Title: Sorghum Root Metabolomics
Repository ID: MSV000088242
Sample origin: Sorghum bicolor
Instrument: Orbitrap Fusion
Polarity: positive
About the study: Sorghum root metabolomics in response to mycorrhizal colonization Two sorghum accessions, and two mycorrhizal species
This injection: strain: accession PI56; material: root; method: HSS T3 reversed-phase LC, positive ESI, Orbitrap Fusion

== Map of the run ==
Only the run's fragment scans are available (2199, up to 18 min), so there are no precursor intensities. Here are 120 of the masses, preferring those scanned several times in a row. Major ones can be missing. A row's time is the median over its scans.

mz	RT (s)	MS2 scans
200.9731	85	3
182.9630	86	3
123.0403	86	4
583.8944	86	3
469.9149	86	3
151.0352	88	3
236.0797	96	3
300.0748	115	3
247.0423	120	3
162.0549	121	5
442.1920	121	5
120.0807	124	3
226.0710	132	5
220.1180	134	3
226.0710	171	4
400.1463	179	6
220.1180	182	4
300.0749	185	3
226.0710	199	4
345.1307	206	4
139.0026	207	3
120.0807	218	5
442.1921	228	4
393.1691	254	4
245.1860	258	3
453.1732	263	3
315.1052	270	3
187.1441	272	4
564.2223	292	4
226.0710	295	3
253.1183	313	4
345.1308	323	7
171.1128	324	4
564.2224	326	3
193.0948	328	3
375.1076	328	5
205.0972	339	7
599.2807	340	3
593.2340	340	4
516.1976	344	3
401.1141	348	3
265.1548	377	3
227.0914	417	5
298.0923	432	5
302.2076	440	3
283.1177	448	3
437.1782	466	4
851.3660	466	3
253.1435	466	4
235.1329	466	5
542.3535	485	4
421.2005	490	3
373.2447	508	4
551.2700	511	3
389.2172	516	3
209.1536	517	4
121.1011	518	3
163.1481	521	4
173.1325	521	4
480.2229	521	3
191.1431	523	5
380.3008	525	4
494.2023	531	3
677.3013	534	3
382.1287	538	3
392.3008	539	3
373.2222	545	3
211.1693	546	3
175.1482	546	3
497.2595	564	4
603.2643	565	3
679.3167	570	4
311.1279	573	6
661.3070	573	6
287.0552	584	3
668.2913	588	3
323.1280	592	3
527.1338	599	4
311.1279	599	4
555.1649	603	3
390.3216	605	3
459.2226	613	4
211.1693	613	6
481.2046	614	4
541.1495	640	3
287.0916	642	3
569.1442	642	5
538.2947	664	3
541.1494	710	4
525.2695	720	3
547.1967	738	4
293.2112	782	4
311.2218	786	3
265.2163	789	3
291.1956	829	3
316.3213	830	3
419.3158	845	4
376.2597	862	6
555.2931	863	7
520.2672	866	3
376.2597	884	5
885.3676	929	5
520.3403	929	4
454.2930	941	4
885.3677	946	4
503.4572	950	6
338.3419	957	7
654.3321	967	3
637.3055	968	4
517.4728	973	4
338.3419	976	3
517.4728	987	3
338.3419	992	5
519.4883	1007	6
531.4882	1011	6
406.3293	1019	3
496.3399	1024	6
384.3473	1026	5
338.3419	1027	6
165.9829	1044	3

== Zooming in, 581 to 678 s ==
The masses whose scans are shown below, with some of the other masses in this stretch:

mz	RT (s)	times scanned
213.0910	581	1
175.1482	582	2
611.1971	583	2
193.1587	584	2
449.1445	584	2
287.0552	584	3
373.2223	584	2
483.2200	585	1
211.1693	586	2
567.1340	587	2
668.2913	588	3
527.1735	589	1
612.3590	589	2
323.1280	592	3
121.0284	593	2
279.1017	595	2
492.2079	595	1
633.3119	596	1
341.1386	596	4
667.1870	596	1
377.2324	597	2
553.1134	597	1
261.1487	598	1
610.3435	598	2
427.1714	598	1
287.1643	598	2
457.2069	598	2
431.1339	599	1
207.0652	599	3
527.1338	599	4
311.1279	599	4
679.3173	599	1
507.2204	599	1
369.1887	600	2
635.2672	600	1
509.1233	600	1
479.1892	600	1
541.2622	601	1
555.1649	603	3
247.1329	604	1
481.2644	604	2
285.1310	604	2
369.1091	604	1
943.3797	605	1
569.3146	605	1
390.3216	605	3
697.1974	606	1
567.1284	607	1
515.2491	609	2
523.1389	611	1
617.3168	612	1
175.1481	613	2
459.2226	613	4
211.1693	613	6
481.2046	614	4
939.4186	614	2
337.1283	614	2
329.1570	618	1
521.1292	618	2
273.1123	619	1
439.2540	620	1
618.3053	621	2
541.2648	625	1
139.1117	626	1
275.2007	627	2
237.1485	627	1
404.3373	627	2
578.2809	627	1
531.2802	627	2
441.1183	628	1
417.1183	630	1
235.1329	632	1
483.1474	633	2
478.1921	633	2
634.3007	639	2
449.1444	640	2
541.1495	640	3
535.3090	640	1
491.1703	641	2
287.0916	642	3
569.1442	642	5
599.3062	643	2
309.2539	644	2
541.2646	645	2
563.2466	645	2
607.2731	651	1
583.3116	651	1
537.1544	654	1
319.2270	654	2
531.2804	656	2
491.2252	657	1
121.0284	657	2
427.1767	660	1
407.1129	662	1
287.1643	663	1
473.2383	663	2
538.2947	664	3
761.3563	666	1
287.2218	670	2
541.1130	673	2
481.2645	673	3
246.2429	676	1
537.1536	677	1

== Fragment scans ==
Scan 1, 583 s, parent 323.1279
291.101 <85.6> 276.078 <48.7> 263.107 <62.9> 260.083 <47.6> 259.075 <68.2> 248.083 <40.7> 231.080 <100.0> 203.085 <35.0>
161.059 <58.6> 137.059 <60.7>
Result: Composition C20H19O4+; not identified further.
Peak assignments:
291.101 C19H15O3+ (loss of CH4O)
276.078 C18H12O3+•
263.107 C18H15O2+ (loss of C2H4O2)
260.083 C18H12O2+•
259.075 C18H11O2+
248.083 C17H12O2+•
231.080 C17H11O+ (loss of C3H8O3)
203.085 C16H11+ (loss of C4H8O4)
161.059 C10H9O2+ (loss of C10H10O2)
137.059 C8H9O2+ (loss of C12H10O2)

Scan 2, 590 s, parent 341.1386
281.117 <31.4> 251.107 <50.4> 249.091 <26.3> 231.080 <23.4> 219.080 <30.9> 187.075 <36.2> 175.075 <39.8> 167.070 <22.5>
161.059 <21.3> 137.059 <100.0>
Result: Composition C20H21O5+; not identified further.
Structure candidates for C20H22O6 [M+H-H2O]+, most likely first:
Dehydrodiconiferyl alcohol, COc1cc(C2Oc3c(OC)cc(C=CCO)cc3C2CO)ccc1O 0.09
COc1cc(C2Oc3cc(C=CCO)cc(OC)c3C2CO)ccc1O 0.03
something else 0.88
Peak assignments:
281.117 C18H17O3+ (loss of C2H4O2)
251.107 C17H15O2+ (loss of C3H6O3)
231.080 C17H11O+
219.080 C16H11O+ (loss of C4H10O4)
187.075 C12H11O2+ (loss of C8H10O3)
175.075 C11H11O2+ (loss of C9H10O3)
167.070 C9H11O3+ (loss of C11H10O2)
161.059 C10H9O2+ (loss of C10H12O3)
137.059 C8H9O2+

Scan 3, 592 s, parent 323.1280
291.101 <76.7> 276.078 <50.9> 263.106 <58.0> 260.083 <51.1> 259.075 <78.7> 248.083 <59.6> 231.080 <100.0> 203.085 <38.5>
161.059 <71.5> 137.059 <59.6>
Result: Composition C20H19O4+; not identified further.
Peak assignments:
291.101 C19H15O3+ (loss of CH4O)
276.078 C18H12O3+•
263.106 C18H15O2+ (loss of C2H4O2)
260.083 C18H12O2+•
259.075 C18H11O2+
248.083 C17H12O2+•
231.080 C17H11O+ (loss of C3H8O3)
203.085 C16H11+ (loss of C4H8O4)
161.059 C10H9O2+ (loss of C10H10O2)
137.059 C8H9O2+ (loss of C12H10O2)

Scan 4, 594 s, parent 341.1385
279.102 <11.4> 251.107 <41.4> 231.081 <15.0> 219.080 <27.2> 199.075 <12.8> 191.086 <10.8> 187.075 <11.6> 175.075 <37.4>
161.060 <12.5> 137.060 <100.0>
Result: Composition C20H21O5+; not identified further.
Structure candidates for C20H22O6 [M+H-H2O]+, most likely first:
Dehydrodiconiferyl alcohol, COc1cc(C2Oc3c(OC)cc(C=CCO)cc3C2CO)ccc1O 0.10
COc1cc(C2Oc3cc(C=CCO)cc(OC)c3C2CO)ccc1O 0.03
something else 0.87
Peak assignments:
251.107 C17H15O2+ (loss of C3H6O3)
231.081 C17H11O+
219.080 C16H11O+ (loss of C4H10O4)
199.075 C13H11O2+ (loss of C7H10O3)
191.086 C15H11+ (loss of C5H10O5)
187.075 C12H11O2+ (loss of C8H10O3)
175.075 C11H11O2+ (loss of C9H10O3)
161.060 C10H9O2+ (loss of C10H12O3)
137.060 C8H9O2+

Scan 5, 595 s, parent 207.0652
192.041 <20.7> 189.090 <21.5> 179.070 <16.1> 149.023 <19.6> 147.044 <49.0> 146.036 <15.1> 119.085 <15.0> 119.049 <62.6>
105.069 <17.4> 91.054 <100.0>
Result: Composition C11H11O4+; not identified further.
Peak assignments:
192.041 C10H8O4+•
179.070 C10H11O3+ (loss of CO)
149.023 C8H5O3+ (loss of C3H6O)
147.044 C9H7O2+ (loss of C2H4O2)
146.036 C9H6O2+•
119.085 C9H11+ (loss of C2O4)
119.049 C8H7O+ (loss of C3H4O3)
105.069 C8H9+ (loss of C3H2O4)
91.054 C7H7+ (loss of C4H4O4)

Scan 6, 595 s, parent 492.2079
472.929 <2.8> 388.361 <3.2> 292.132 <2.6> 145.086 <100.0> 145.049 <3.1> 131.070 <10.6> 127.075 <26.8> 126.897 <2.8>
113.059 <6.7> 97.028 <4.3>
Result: Likely formula C21H30O12 ([M+NH4]+, ion C21H34NO12+).
Peak assignments:
145.086 C7H13O3+
131.070 C6H11O3+
127.075 C7H11O2+
113.059 C6H9O2+
97.028 C5H5O2+

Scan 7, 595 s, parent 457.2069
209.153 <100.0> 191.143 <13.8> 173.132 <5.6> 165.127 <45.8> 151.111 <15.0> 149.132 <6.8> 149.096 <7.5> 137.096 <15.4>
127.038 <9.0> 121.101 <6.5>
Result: Composition C22H33O10+; not identified further. Class: Fatty Acyls.
Peak assignments:
209.153 C13H21O2+
191.143 C13H19O+
173.132 C13H17+
165.127 C11H17O+
151.111 C10H15O+
149.132 C11H17+
149.096 C10H13O+
137.096 C9H13O+
127.038 C6H7O3+
121.101 C9H13+

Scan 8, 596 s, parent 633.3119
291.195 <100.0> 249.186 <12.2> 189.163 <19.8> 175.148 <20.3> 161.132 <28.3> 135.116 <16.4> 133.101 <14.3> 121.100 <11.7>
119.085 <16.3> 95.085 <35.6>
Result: Ion formula probably C30H49O14+.
Peak assignments:
291.195 C18H27O3+
189.163 C14H21+
175.148 C13H19+
161.132 C12H17+
135.116 C10H15+
133.101 C10H13+
121.100 C9H13+
119.085 C9H11+
95.085 C7H11+

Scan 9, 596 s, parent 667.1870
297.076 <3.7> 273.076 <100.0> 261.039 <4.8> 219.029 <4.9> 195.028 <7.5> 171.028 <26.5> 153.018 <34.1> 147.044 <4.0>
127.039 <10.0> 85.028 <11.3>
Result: Tentatively 6''-O-Malonylnaringin, CC1OC(OC2C(Oc3cc(O)c4c(c3)OC(c3ccc(O)cc3)CC4=O)OC(COC(=O)CC(=O)O)C(O)C2O)C(O)C(O)C1O or a related isomer (C30H34O17, [M+H]+). Class: Flavonoids.
Peak assignments:
273.076 C15H13O5+
261.039 C13H9O6+
195.028 C9H7O5+
171.028 C7H7O5+
153.018 C7H5O4+
127.039 C6H7O3+
85.028 C4H5O2+

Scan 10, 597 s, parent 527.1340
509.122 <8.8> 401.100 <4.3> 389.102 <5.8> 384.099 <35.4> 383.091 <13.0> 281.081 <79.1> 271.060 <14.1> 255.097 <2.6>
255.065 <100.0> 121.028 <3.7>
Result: Likely formula C30H22O9 ([M+H]+, ion C30H23O9+).
Peak assignments:
509.122 C30H21O8+ (loss of H2O)
401.100 C24H17O6+ (loss of C6H6O3)
384.099 C24H16O5+•
383.091 C24H15O5+ (loss of C6H8O4)
281.081 C17H13O4+
271.060 C15H11O5+
255.065 C15H11O4+

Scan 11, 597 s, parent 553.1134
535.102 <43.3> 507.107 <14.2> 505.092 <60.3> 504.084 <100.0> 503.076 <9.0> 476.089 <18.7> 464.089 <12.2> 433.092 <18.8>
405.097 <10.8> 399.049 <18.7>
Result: Likely formula C31H20O10 ([M+H]+, ion C31H21O10+).
Peak assignments:
535.102 C31H19O9+ (loss of H2O)
507.107 C30H19O8+ (loss of CH2O2)
505.092 C30H17O8+ (loss of CH4O2)
504.084 C30H16O8+•
476.089 C29H16O7+•
433.092 C24H17O8+ (loss of C7H4O2)

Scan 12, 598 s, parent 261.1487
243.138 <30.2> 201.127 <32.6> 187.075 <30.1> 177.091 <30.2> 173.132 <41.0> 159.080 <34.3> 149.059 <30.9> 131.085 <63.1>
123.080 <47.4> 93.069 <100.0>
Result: Likely formula C16H20O3 ([M+H]+, ion C16H21O3+).
Peak assignments:
201.127 C14H17O+ (loss of C2H4O2)
187.075 C12H11O2+ (loss of C4H10O)
177.091 C11H13O2+ (loss of C5H8O)
173.132 C13H17+ (loss of C3H4O3)
159.080 C11H11O+ (loss of C5H10O2)
149.059 C9H9O2+ (loss of C7H12O)
131.085 C10H11+ (loss of C6H10O3)
123.080 C8H11O+ (loss of C8H10O2)
93.069 C7H9+ (loss of C9H12O3)

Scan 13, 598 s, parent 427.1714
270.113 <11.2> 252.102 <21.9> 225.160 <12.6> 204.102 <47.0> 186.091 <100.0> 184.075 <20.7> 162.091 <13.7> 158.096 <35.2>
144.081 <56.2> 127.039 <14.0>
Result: Composition C19H27N2O9+; not identified further. This ion alone may not settle the call.
Peak assignments:
204.102 C12H14NO2+
186.091 C12H12NO+
184.075 C12H10NO+
162.091 C10H12NO+
158.096 C11H12N+
144.081 C10H10N+
127.039 C6H7O3+

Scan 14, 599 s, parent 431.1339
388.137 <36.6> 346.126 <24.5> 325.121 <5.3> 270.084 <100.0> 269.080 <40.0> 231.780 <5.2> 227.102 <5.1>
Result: Ion formula probably C22H23O9+. This scan alone may not settle the call. Much of the strong signal is not assigned to this ion.

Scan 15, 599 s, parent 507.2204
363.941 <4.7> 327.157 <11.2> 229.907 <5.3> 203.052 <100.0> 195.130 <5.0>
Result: Ion formula probably C24H36NaO10+.
Peak assignments:
203.052 C6H12NaO6+

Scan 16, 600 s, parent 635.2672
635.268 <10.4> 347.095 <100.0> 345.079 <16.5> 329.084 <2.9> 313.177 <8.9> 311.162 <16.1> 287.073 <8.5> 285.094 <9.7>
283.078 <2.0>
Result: Likely formula C30H44O13 ([M+Na]+, ion C30H44NaO13+).
Peak assignments:
635.268 precursor
347.095 C12H20NaO10+
313.177 C18H26NaO3+
311.162 C18H24NaO3+
287.073 C10H16NaO8+
285.094 C11H18NaO7+

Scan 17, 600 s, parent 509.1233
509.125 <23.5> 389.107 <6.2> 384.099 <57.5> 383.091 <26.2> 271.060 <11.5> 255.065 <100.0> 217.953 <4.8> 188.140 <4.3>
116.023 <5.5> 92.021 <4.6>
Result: Comes out with scan 10, and together they fit one molecule, C30H22O9, as [M+H]+ there and [M+H-H2O]+ here. The ion is then C30H21O8+.
Peak assignments:
509.125 precursor
384.099 C24H16O5+•
383.091 C24H15O5+ (loss of C6H6O3)
255.065 C15H11O4+

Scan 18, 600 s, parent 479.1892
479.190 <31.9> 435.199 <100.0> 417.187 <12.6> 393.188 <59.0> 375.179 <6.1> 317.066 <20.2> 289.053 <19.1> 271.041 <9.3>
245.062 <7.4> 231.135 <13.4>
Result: Likely formula C22H32O10 ([M+Na]+, ion C22H32NaO10+).
Structure candidates for C22H32O10 [M+Na]+, most likely first:
CC1=CC(=O)CC(C)(C)C1C=CC(C)OC1OC(COC(=O)CC(=O)O)C(O)C(O)C1O (in silico) 0.16
something else 0.84
Peak assignments:
479.190 precursor
435.199 C21H32NaO8+ (loss of CO2)
417.187 C21H30NaO7+ (loss of CH2O3)
393.188 C19H30NaO7+ (loss of C3H2O3)
375.179 C21H27O6+
289.053 C9H14NaO9+ (loss of C13H18O)
245.062 C8H14NaO7+
231.135 C13H20NaO2+

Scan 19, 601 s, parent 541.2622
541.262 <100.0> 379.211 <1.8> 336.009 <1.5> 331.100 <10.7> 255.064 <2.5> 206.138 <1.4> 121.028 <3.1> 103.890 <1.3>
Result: Ion formula probably C25H42NaO11+. This scan alone may not settle the call.

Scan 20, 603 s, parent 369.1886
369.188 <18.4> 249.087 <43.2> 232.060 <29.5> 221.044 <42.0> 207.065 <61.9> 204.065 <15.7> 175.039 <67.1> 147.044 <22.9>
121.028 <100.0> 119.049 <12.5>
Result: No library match. Formula: undetermined.

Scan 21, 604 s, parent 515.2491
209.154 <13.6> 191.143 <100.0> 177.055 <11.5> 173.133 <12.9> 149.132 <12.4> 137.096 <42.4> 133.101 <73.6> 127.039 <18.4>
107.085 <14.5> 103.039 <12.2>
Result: Likely formula C25H38O11 ([M+H]+, ion C25H39O11+).
Structure candidates for C25H38O11 [M+H]+, most likely first:
CC1=CC(=O)CC(C)(C)C1C=CC(C)OC1OC(COC(=O)CC(C)(O)CC(=O)O)C(O)C(O)C1O (in silico) 0.09
CC1=CC(=O)CC(C)(C)C1C=CC(C)OC1OC(CO)C(O)C(OC(=O)CC(C)(O)CC(=O)O)C1O (in silico) 0.07
something else 0.84
Peak assignments:
209.154 C13H21O2+
191.143 C13H19O+
177.055 C10H9O3+
173.133 C13H17+
149.132 C11H17+
137.096 C9H13O+
133.101 C10H13+
127.039 C6H7O3+
107.085 C8H11+
103.039 C4H7O3+

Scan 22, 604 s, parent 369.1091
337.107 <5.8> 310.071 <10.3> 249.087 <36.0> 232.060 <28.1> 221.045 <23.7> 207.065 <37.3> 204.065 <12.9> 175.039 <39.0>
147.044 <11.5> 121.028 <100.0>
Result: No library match. Ranked ion formulas (unconfirmed): C14H22N2NaO6S+ 0.22.

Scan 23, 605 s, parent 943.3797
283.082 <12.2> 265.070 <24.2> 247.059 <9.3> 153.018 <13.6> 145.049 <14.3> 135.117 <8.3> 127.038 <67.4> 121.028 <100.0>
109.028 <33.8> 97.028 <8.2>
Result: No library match. Formula: undetermined. Low-mass fragments fit 145.049 C6H9O4+, 135.117 C10H15+, 127.038 C6H7O3+, 109.028 C6H5O2+, 97.028 C5H5O2+.

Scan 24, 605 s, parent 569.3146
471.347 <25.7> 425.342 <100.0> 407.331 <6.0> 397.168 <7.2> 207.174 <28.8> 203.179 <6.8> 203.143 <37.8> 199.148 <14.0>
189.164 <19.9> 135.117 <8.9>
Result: Likely formula C30H48O8S ([M+H]+, ion C30H49O8S+).

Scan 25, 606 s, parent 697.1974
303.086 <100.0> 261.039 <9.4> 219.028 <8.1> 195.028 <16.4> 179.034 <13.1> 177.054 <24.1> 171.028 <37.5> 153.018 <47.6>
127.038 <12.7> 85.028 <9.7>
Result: Composition C31H37O18+; not identified further.
Peak assignments:
303.086 C16H15O6+
261.039 C13H9O6+
219.028 C11H7O5+
195.028 C9H7O5+
179.034 C9H7O4+
177.054 C10H9O3+
171.028 C7H7O5+
153.018 C7H5O4+
127.038 C6H7O3+
85.028 C4H5O2+

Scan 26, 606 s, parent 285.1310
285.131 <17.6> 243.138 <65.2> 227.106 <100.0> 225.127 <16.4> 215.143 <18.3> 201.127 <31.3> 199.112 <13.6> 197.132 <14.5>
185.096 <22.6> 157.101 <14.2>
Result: Reads as calcium adduct ion (CaC12H25N2OS+).

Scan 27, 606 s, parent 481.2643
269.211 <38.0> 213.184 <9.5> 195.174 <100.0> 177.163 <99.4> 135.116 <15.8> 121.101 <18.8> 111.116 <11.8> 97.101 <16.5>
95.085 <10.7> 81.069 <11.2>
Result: Likely formula C22H40O11 ([M+H]+, ion C22H41O11+).
Peak assignments:
269.211 C16H29O3+
213.184 C13H25O2+
195.174 C13H23O+
177.163 C13H21+
135.116 C10H15+
121.101 C9H13+
111.116 C8H15+
97.101 C7H13+
95.085 C7H11+
81.069 C6H9+

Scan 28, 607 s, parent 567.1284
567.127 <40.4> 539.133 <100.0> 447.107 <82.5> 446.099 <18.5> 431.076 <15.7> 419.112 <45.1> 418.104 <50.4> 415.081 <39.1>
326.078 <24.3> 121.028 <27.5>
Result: Likely formula C32H22O10 ([M+H]+, ion C32H23O10+).
Peak assignments:
567.127 precursor
539.133 C31H23O9+ (loss of CO)
447.107 C25H19O8+ (loss of C7H4O2)
446.099 C25H18O8+•
431.076 C24H15O8+ (loss of C8H8O2)
419.112 C24H19O7+ (loss of C8H4O3)
418.104 C24H18O7+•
415.081 C24H15O7+ (loss of C8H8O3)
326.078 C18H14O6+•
121.028 C7H5O2+

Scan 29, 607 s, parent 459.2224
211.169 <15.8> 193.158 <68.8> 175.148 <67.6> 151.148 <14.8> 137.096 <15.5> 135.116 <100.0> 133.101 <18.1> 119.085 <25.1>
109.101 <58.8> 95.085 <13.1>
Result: Tentatively CC1=CC(=O)CC(C)(C)C1CCC(C)OC1OC(COC(=O)CC(=O)O)C(O)C(O)C1O or a related isomer (C22H34O10, [M+H]+).
Peak assignments:
211.169 C13H23O2+
193.158 C13H21O+
175.148 C13H19+
151.148 C11H19+
137.096 C9H13O+
135.116 C10H15+
133.101 C10H13+
119.085 C9H11+
109.101 C8H13+
95.085 C7H11+

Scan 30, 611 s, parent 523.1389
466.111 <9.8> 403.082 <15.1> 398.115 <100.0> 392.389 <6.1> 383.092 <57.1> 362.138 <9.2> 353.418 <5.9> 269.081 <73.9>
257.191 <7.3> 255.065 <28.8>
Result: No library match. Ranked ion formulas (unconfirmed): C26H28NaO8S+ 0.11.

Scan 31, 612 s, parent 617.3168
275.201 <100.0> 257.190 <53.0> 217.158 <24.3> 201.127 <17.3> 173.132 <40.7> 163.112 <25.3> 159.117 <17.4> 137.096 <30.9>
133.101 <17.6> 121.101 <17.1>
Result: Composition C30H49O13+; not identified further.
Peak assignments:
275.201 C18H27O2+
257.190 C18H25O+
217.158 C15H21O+
201.127 C14H17O+
173.132 C13H17+
163.112 C11H15O+
159.117 C12H15+
137.096 C9H13O+
133.101 C10H13+
121.101 C9H13+

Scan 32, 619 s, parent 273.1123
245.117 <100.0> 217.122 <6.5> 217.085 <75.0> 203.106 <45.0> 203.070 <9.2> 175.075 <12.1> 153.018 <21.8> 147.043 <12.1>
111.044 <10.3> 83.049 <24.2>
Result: Composition C16H17O4+; not identified further.
Peak assignments:
245.117 C15H17O3+ (loss of CO)
217.122 C14H17O2+ (loss of C2O2)
217.085 C13H13O3+ (loss of C3H4O)
203.106 C13H15O2+ (loss of C3H2O2)
203.070 C12H11O3+ (loss of C4H6O)
175.075 C11H11O2+ (loss of C5H6O2)
153.018 C7H5O4+ (loss of C9H12)
147.043 C9H7O2+ (loss of C7H10O2)
111.044 C6H7O2+ (loss of C10H10O2)
83.049 C5H7O+ (loss of C11H10O3)

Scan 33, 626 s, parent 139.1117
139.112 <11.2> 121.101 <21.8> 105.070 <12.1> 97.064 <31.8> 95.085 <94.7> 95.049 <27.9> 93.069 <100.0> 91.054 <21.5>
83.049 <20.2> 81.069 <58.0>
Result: Composition C9H15O+; not identified further.
Peak assignments:
139.112 precursor
121.101 C9H13+ (loss of H2O)
105.070 C8H9+
97.064 C6H9O+ (loss of C3H6)
95.085 C7H11+ (loss of C2H4O)
95.049 C6H7O+ (loss of C3H8)
93.069 C7H9+ (loss of C2H6O)
91.054 C7H7+
83.049 C5H7O+ (loss of C4H8)
81.069 C6H9+ (loss of C3H6O)

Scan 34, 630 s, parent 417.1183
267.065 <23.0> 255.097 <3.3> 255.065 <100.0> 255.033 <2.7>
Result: Tentatively Daidzin, O=c1c(-c2ccc(O)cc2)coc2cc(OC3OC(CO)C(O)C(O)C3O)ccc12 or a related isomer (C21H20O9, [M+H]+).
Structure candidates for C21H20O9 [M+H]+, most likely first:
Daidzin, O=c1c(-c2ccc(O)cc2)coc2cc(OC3OC(CO)C(O)C(O)C3O)ccc12 0.36
something else 0.64
Peak assignments:
267.065 C16H11O4+ (loss of C5H10O5)
255.065 C15H11O4+ (loss of C6H10O5)

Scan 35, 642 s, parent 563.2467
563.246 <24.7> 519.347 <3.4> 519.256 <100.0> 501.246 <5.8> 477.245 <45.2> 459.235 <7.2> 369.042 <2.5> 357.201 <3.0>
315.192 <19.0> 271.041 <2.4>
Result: Likely formula C27H40O11 ([M+Na]+, ion C27H40NaO11+).
Peak assignments:
563.246 precursor
519.256 C26H40NaO9+ (loss of CO2)
477.245 C24H38NaO8+ (loss of C3H2O3)
315.192 C18H28NaO3+

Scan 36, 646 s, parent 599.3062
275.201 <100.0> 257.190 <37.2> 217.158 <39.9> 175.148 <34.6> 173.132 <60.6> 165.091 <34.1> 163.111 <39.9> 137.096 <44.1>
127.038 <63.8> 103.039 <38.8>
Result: Composition C30H47O12+; not identified further.
Peak assignments:
275.201 C18H27O2+
257.190 C18H25O+
217.158 C15H21O+
175.148 C13H19+
173.132 C13H17+
165.091 C10H13O2+
163.111 C11H15O+
137.096 C9H13O+
127.038 C6H7O3+
103.039 C4H7O3+

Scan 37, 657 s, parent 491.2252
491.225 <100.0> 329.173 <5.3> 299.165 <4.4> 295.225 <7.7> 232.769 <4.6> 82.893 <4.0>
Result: Composition C24H36NaO9+; not identified further. This ion alone may not settle the call.
Peak assignments:
491.225 precursor
329.173 C20H25O4+
295.225 C18H31O3+ (loss of C6H5NaO6)

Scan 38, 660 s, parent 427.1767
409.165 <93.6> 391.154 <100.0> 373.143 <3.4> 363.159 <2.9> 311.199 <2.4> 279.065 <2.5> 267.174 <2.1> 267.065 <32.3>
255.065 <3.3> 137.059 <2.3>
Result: Best formula C25H22N4O3 as [M+H]+; not identified further.
Peak assignments:
409.165 C25H21N4O2+ (loss of H2O)
391.154 C25H19N4O+ (loss of 2 H2O)

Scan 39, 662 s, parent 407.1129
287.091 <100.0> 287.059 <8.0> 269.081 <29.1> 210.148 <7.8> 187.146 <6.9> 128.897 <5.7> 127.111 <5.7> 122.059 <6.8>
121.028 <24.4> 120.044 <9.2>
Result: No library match. Ranked ion formulas (unconfirmed): C20H21N2NaO4P+ 0.19. Low-mass fragments fit 122.059 C7H8NO+.

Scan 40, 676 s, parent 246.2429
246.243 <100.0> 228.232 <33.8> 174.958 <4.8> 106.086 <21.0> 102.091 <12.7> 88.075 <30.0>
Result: Composition C14H32NO2+; not identified further. Class: Fatty Acyls.
Peak assignments:
246.243 precursor
228.232 C14H30NO+ (loss of H2O)

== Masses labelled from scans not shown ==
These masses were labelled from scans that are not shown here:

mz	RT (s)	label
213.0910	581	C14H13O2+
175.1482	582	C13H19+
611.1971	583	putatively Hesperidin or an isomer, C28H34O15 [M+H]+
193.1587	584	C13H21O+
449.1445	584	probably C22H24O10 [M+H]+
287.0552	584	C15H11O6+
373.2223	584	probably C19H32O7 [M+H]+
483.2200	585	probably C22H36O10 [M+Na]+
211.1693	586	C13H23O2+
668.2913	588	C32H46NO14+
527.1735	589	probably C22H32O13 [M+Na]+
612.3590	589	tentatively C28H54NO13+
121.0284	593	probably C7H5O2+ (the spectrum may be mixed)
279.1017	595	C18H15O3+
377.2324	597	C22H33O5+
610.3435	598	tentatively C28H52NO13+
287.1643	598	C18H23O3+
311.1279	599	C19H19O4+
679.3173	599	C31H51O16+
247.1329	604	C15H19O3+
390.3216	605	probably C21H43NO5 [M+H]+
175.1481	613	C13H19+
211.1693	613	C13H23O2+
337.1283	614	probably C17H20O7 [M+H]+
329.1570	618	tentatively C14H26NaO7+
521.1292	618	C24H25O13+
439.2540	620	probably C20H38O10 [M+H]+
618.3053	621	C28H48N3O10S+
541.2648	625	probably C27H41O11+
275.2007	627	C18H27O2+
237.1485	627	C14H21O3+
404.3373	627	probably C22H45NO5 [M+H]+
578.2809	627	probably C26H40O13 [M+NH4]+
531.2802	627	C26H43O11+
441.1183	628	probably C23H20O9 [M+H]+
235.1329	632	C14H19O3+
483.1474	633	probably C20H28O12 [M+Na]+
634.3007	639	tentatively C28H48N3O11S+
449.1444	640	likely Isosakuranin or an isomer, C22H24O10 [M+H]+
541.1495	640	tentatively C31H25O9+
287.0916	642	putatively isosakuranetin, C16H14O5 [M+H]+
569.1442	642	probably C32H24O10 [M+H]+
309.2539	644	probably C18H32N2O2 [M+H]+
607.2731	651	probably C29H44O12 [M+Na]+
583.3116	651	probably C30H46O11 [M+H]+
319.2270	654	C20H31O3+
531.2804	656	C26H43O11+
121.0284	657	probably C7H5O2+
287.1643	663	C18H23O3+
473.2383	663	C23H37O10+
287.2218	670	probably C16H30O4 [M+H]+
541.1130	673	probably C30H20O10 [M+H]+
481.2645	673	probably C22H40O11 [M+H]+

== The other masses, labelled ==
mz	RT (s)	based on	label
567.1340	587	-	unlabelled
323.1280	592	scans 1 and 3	C20H19O4+
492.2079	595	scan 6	probably C21H30O12 [M+NH4]+
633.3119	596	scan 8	tentatively C30H49O14+
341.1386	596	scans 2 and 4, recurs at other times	C20H21O5+ (perhaps background, or a peak's tail)
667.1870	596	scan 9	tentatively 6''-O-Malonylnaringin or an isomer, C30H34O17 [M+H]+
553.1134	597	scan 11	probably C31H20O10 [M+H]+
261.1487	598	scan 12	probably C16H20O3 [M+H]+
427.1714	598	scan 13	probably C19H27N2O9+
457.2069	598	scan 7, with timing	probably [M+H]+ of the molecule that gives 479.1892 (C22H32O10)
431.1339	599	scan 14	tentatively C22H23O9+ (the spectrum may be mixed)
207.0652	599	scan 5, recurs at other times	C11H11O4+ (perhaps background, or a peak's tail)
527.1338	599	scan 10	probably C30H22O9 [M+H]+
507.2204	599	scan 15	tentatively C24H36NaO10+
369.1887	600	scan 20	unlabelled
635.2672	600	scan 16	probably C30H44O13 [M+Na]+
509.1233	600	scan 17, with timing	probably [M+H-H2O]+ of the molecule that gives 527.1338 (C30H22O9)
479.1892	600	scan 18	probably C22H32O10 [M+Na]+
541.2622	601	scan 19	tentatively C25H42NaO11+
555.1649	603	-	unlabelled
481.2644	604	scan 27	probably C22H40O11 [M+H]+
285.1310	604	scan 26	probably a calcium adduct ion
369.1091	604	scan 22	unlabelled
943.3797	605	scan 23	unlabelled
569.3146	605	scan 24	probably C30H48O8S [M+H]+
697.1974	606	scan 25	C31H37O18+
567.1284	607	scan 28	probably C32H22O10 [M+H]+
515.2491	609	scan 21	probably C25H38O11 [M+H]+
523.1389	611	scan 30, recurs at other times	unlabelled (perhaps background, or a peak's tail)
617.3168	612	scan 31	C30H49O13+
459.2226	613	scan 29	tentatively CC1=CC(=O)CC(C)(C)C1CCC(C)OC1OC(COC(=O)CC(=O)O)C(O)C(O)C1O or an isomer, C22H34O10 [M+H]+
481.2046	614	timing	probably [M+Na]+ of the molecule that gives 459.2226 (C22H34O10)
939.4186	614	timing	probably [2M+Na]+ of the molecule that gives 459.2226 (C22H34O10)
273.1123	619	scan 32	C16H17O4+
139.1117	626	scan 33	C9H15O+
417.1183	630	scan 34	tentatively Daidzin or an isomer, C21H20O9 [M+H]+
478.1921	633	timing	probably [M+NH4]+ of the molecule that gives 483.1474 (C20H28O12)
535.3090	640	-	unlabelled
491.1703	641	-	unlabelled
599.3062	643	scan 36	C30H47O12+
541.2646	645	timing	probably [M+H]+ of the molecule that gives 563.2466 (C27H40O11)
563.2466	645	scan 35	probably C27H40O11 [M+Na]+
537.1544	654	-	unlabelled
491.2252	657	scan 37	probably C24H36NaO9+
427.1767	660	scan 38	probably C25H22N4O3 [M+H]+
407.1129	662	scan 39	unlabelled
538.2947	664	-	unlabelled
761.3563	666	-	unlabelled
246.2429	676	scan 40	C14H32NO2+
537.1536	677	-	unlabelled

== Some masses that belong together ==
- At 599 s, 2 masses probably come from one molecule, C30H22O9: 527.1338 [M+H]+ and 509.1233 [M+H-H2O]+.
- At 600 s, 2 masses probably come from one molecule, C22H32O10: 479.1892 [M+Na]+ and 457.2069 [M+H]+.
- At 613 s, 3 masses probably come from one molecule, tentatively CC1=CC(=O)CC(C)(C)C1CCC(C)OC1OC(COC(=O)CC(=O)O)C(O)C(O)C1O or an isomer (C22H34O10): 459.2226 [M+H]+, 481.2046 [M+Na]+ and 939.4186 [2M+Na]+.
- At 633 s, 2 masses probably come from one molecule, C20H28O12: 483.1474 [M+Na]+ and 478.1921 [M+NH4]+.
- At 645 s, 2 masses probably come from one molecule, C27H40O11: 563.2466 [M+Na]+ and 541.2646 [M+H]+.